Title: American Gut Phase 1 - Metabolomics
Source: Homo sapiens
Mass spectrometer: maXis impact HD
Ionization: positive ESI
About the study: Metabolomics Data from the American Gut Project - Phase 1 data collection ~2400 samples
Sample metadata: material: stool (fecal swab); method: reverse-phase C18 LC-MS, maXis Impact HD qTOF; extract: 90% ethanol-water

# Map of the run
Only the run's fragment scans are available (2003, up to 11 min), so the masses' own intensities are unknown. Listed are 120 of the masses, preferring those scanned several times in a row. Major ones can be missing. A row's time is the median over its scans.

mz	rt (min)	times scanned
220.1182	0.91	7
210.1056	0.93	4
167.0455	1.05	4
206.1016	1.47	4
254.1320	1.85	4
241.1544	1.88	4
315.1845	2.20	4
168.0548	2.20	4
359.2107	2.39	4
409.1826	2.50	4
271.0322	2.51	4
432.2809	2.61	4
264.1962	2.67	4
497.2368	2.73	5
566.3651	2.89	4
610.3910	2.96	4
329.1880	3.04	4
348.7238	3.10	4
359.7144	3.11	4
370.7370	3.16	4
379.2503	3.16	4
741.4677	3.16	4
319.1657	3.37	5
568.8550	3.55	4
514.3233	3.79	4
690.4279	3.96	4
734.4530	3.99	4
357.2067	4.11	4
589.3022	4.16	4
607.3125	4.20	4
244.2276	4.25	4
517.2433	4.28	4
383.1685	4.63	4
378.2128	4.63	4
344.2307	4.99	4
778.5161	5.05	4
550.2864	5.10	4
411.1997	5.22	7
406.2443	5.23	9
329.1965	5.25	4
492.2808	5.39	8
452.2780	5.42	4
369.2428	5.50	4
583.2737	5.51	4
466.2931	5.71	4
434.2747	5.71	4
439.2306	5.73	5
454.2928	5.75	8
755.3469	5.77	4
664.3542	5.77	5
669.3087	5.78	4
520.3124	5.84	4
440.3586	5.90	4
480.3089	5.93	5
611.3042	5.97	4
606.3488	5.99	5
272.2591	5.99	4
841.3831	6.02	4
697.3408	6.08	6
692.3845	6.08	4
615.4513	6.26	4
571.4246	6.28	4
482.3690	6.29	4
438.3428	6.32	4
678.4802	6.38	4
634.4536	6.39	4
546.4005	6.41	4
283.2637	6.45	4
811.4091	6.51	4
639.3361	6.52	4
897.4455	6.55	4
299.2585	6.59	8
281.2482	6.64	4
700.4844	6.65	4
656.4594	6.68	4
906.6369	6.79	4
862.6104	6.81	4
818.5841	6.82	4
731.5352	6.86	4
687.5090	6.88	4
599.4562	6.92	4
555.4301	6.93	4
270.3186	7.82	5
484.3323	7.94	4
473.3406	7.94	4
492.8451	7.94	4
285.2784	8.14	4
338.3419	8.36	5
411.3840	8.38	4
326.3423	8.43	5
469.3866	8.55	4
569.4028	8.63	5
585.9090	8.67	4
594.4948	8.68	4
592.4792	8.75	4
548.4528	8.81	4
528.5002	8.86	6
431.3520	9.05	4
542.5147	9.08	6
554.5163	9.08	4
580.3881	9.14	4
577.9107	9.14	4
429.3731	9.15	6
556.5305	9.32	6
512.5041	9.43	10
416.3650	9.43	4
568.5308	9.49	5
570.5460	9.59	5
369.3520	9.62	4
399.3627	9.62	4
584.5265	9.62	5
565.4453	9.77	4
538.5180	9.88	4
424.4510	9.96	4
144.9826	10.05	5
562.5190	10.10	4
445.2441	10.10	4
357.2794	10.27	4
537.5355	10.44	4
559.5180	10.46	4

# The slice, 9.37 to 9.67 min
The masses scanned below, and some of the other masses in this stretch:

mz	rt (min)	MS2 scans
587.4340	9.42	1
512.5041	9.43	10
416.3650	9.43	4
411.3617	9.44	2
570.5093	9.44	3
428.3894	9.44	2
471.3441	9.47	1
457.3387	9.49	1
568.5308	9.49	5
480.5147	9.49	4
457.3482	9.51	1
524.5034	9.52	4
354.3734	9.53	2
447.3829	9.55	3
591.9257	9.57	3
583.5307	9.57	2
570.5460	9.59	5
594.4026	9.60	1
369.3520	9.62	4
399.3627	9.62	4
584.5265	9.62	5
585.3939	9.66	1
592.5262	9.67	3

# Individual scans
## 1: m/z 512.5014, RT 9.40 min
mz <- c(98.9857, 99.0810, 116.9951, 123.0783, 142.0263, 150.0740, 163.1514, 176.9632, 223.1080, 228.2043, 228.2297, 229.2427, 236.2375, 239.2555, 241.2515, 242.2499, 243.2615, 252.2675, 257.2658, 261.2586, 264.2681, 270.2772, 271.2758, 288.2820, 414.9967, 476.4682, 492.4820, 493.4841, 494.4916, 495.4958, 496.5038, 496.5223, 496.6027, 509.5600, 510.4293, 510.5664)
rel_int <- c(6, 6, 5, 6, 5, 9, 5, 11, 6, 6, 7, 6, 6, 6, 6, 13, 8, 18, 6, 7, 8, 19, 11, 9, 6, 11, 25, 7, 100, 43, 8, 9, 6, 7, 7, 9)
Ion formula probably C32H66NO3+.
Assigned peaks: m/z 494.4916 C32H64NO2+ (H2O lost); m/z 270.2772 C17H36NO+; m/z 264.2681 C18H34N+; m/z 261.2586 C19H33+; m/z 252.2675 C17H34N+; m/z 241.2515 C16H33O+; m/z 236.2375 C16H30N+; m/z 99.0810 C6H11O+

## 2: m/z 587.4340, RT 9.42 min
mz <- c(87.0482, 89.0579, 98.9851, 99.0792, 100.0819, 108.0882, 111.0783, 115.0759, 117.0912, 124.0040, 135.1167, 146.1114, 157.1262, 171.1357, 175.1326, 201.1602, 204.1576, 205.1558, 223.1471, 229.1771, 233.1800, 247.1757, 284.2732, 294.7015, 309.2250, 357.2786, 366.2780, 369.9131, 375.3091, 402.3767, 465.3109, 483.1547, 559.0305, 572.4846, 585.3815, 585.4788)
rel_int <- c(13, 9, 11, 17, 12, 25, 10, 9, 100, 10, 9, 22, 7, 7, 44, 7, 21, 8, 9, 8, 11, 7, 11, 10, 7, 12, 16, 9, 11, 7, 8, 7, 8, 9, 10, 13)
Fragments with one fitting formula: 135.1167 C10H15+, 117.0912 C6H13O2+, 115.0759 C6H11O2+.

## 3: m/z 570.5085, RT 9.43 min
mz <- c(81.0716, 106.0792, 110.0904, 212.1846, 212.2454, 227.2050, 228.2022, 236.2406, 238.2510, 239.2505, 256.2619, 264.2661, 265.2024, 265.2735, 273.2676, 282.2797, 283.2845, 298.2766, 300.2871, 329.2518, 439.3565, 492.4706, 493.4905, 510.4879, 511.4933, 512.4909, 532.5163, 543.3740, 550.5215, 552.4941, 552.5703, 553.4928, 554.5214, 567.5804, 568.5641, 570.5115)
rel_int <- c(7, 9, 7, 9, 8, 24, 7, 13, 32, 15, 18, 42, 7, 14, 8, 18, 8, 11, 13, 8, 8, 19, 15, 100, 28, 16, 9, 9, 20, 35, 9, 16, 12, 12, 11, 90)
Ion formula probably C34H68NO5+.

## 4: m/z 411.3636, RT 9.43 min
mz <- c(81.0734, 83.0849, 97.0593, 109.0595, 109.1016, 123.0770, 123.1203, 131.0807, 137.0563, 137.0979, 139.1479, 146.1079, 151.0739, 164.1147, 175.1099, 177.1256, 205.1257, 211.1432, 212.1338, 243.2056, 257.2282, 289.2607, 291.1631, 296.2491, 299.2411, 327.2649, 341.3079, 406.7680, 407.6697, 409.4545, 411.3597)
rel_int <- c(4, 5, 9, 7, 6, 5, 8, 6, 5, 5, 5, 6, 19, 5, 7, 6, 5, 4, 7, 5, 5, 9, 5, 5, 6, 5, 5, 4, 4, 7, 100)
Ion formula probably C29H47O+. A better scan would help confirm this.

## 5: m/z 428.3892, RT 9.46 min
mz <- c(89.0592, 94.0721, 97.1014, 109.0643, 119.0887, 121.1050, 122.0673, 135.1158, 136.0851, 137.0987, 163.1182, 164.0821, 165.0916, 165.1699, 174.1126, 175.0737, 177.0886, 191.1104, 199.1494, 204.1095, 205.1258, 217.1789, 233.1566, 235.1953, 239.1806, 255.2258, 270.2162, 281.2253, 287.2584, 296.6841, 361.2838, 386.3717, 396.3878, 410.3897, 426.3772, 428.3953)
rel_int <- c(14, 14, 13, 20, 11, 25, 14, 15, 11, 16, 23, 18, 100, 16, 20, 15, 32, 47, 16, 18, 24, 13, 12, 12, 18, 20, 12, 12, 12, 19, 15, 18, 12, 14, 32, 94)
Fragments with one fitting formula: 174.1126 C8H16NO3+, 165.0916 C10H13O2+, 135.1158 C10H15+, 97.1014 C7H13+, 89.0592 C4H9O2+.

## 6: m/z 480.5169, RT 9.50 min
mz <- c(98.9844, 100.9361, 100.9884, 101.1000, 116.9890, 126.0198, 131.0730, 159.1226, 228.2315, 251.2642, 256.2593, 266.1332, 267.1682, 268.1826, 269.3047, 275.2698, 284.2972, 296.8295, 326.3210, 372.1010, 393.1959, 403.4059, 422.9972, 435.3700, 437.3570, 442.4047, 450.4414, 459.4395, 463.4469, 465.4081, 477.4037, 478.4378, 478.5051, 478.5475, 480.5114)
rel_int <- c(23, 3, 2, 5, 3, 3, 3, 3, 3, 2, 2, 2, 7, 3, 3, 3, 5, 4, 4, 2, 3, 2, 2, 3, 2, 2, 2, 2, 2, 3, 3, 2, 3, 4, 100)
Ion formula probably C32H66NO+. A better scan would help confirm this.

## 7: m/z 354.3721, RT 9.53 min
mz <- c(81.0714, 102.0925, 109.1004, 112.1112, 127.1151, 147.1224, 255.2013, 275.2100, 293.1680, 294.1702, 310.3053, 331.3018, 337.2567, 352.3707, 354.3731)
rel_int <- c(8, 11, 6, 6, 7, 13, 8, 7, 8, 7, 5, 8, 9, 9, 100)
Ion formula probably C23H48NO+. A better scan would help confirm this.

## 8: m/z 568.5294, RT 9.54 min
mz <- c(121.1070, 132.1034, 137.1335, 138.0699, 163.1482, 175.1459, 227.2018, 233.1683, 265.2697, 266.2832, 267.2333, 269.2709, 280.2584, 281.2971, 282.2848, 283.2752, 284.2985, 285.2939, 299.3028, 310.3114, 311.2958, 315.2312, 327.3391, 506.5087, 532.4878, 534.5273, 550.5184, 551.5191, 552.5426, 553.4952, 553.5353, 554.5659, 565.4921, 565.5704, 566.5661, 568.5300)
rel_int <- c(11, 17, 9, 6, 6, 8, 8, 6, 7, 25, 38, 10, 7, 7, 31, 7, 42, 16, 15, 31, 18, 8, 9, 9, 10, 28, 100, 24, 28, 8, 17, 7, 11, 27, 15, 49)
Tentatively the lipid Cer 35:1;O3 (C35H69NO4, [M+H]+).

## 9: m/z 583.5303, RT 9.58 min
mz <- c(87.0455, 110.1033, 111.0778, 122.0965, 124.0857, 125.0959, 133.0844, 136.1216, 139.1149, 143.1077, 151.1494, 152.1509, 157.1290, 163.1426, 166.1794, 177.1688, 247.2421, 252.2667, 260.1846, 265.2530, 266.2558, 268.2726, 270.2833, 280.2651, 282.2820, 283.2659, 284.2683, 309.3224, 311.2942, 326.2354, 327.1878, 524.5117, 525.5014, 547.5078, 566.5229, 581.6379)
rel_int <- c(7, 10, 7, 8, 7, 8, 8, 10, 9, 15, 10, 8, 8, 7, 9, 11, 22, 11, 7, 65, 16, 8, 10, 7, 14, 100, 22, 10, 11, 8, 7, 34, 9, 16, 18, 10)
Ion formula probably C36H71O5+.

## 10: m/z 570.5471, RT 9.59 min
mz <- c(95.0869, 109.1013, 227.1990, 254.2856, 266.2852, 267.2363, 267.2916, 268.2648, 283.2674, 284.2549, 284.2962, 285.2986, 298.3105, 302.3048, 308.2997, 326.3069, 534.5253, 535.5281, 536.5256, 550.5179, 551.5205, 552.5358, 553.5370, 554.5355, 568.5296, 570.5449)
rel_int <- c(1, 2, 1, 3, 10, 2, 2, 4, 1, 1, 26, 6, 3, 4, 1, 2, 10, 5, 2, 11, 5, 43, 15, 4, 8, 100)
Likely formula C35H71NO4 ([M+H]+, ion C35H72NO4+).

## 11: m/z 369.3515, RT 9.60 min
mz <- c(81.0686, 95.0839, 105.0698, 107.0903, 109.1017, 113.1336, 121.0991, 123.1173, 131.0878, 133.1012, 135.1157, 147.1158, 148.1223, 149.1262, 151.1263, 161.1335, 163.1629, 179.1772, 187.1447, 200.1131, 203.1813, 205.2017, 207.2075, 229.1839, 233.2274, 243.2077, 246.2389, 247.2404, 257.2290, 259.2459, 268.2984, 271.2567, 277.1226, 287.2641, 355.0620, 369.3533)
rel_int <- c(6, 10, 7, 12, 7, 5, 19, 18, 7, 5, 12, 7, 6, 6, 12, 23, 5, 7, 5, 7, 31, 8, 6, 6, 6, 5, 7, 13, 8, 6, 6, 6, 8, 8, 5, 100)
Composition C27H45+; not identified further.

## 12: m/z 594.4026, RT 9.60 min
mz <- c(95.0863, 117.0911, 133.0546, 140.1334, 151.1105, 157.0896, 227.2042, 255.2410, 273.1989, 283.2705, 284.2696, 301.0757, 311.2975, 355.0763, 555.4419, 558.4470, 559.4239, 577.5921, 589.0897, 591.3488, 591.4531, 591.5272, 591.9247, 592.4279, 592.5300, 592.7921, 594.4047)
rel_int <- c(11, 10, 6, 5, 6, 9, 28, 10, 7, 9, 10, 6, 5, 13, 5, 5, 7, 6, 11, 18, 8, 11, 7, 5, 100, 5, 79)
Fragments with one fitting formula: 117.0911 C6H13O2+, 95.0863 C7H11+.

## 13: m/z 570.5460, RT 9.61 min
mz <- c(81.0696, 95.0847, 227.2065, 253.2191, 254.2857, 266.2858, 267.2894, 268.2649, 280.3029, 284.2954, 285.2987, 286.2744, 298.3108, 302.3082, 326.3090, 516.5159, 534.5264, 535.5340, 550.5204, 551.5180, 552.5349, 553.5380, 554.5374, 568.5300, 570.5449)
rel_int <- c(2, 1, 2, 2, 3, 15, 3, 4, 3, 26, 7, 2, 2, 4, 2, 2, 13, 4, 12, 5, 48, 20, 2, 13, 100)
Tentatively the lipid Cer 35:0;O3 (C35H71NO4, [M+H]+). A better scan would help confirm this.
Assigned peaks: m/z 570.5449 precursor; m/z 552.5349 C35H70NO3+ (H2O lost); m/z 534.5264 C35H68NO2+ (2 H2O lost); m/z 298.3108 C19H40NO+; m/z 284.2954 C18H38NO+

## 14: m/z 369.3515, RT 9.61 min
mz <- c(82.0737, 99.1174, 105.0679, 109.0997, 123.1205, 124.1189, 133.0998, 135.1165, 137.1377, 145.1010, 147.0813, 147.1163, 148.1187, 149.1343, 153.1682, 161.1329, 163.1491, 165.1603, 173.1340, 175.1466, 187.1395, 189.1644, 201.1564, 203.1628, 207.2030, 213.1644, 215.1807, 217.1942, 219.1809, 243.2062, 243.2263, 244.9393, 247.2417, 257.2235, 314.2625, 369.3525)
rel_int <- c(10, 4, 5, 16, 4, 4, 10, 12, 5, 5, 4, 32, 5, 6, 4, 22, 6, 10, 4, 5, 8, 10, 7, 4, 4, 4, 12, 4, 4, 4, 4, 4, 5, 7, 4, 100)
Composition C27H45+; not identified further.

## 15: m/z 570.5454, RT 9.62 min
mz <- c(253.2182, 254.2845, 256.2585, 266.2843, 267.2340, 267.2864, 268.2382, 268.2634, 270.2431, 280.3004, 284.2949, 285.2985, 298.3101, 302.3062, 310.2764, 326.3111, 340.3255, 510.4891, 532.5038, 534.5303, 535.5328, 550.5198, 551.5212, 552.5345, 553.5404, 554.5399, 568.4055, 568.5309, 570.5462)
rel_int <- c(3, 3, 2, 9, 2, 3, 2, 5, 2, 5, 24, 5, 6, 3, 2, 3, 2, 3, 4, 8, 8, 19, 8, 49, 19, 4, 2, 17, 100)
Likely formula C35H71NO4 ([M+H]+, ion C35H72NO4+).
Assigned peaks: m/z 570.5462 precursor; m/z 552.5345 C35H70NO3+ (H2O lost); m/z 510.4891 C32H64NO3+ (C3H8O lost); m/z 302.3062 C18H40NO2+; m/z 298.3101 C19H40NO+; m/z 284.2949 C18H38NO+; m/z 280.3004 C19H38N+; m/z 268.2634 C17H34NO+; m/z 266.2843 C18H36N+; m/z 254.2845 C17H36N+

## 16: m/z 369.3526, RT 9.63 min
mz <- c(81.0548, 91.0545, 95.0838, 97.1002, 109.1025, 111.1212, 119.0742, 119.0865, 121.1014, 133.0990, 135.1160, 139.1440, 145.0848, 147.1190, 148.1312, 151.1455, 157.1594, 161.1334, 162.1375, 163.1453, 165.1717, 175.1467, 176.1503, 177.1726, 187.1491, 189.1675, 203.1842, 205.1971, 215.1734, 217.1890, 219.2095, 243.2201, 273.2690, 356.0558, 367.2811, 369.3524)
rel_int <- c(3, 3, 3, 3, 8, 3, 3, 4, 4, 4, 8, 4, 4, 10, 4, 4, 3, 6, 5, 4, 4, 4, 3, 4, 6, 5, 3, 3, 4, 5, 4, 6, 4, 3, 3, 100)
Ion formula probably C27H45+.

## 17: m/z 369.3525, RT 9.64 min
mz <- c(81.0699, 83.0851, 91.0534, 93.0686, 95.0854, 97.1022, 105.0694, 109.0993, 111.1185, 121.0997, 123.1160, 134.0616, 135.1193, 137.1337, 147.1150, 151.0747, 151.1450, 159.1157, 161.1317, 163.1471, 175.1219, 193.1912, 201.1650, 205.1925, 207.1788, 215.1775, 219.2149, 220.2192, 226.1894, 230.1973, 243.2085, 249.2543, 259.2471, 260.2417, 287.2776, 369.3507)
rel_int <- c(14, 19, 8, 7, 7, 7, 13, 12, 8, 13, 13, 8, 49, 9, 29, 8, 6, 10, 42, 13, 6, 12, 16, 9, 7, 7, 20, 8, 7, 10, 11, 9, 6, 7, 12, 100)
Ion formula probably C27H45+.

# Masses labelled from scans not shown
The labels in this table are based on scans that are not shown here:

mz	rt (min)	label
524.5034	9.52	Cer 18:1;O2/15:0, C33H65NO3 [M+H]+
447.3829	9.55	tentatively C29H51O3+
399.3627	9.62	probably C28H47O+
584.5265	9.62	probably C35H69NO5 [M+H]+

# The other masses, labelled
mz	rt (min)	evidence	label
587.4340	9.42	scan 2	not assigned
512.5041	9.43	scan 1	tentatively C32H66NO3+
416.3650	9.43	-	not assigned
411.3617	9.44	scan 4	tentatively C29H47O+
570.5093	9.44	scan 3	tentatively C34H68NO5+
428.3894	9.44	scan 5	not assigned
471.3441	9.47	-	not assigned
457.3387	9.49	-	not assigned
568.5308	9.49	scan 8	tentatively Cer 35:1;O3, C35H69NO4 [M+H]+
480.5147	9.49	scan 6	tentatively C32H66NO+
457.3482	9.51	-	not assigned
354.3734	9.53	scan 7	tentatively C23H48NO+
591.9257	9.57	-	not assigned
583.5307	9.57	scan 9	tentatively C36H71O5+
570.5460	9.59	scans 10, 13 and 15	tentatively Cer 35:0;O3, C35H71NO4 [M+H]+
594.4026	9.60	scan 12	not assigned
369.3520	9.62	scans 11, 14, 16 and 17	probably C27H45+
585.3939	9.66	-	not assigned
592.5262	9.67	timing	probably [M+Na]+ of the molecule that gives 570.5460 (tentatively Cer 35:0;O3)

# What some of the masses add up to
- At 9.59 min, 2 masses probably come from one molecule, tentatively Cer 35:0;O3 (C35H71NO4): 570.5460 [M+H]+ and 592.5262 [M+Na]+.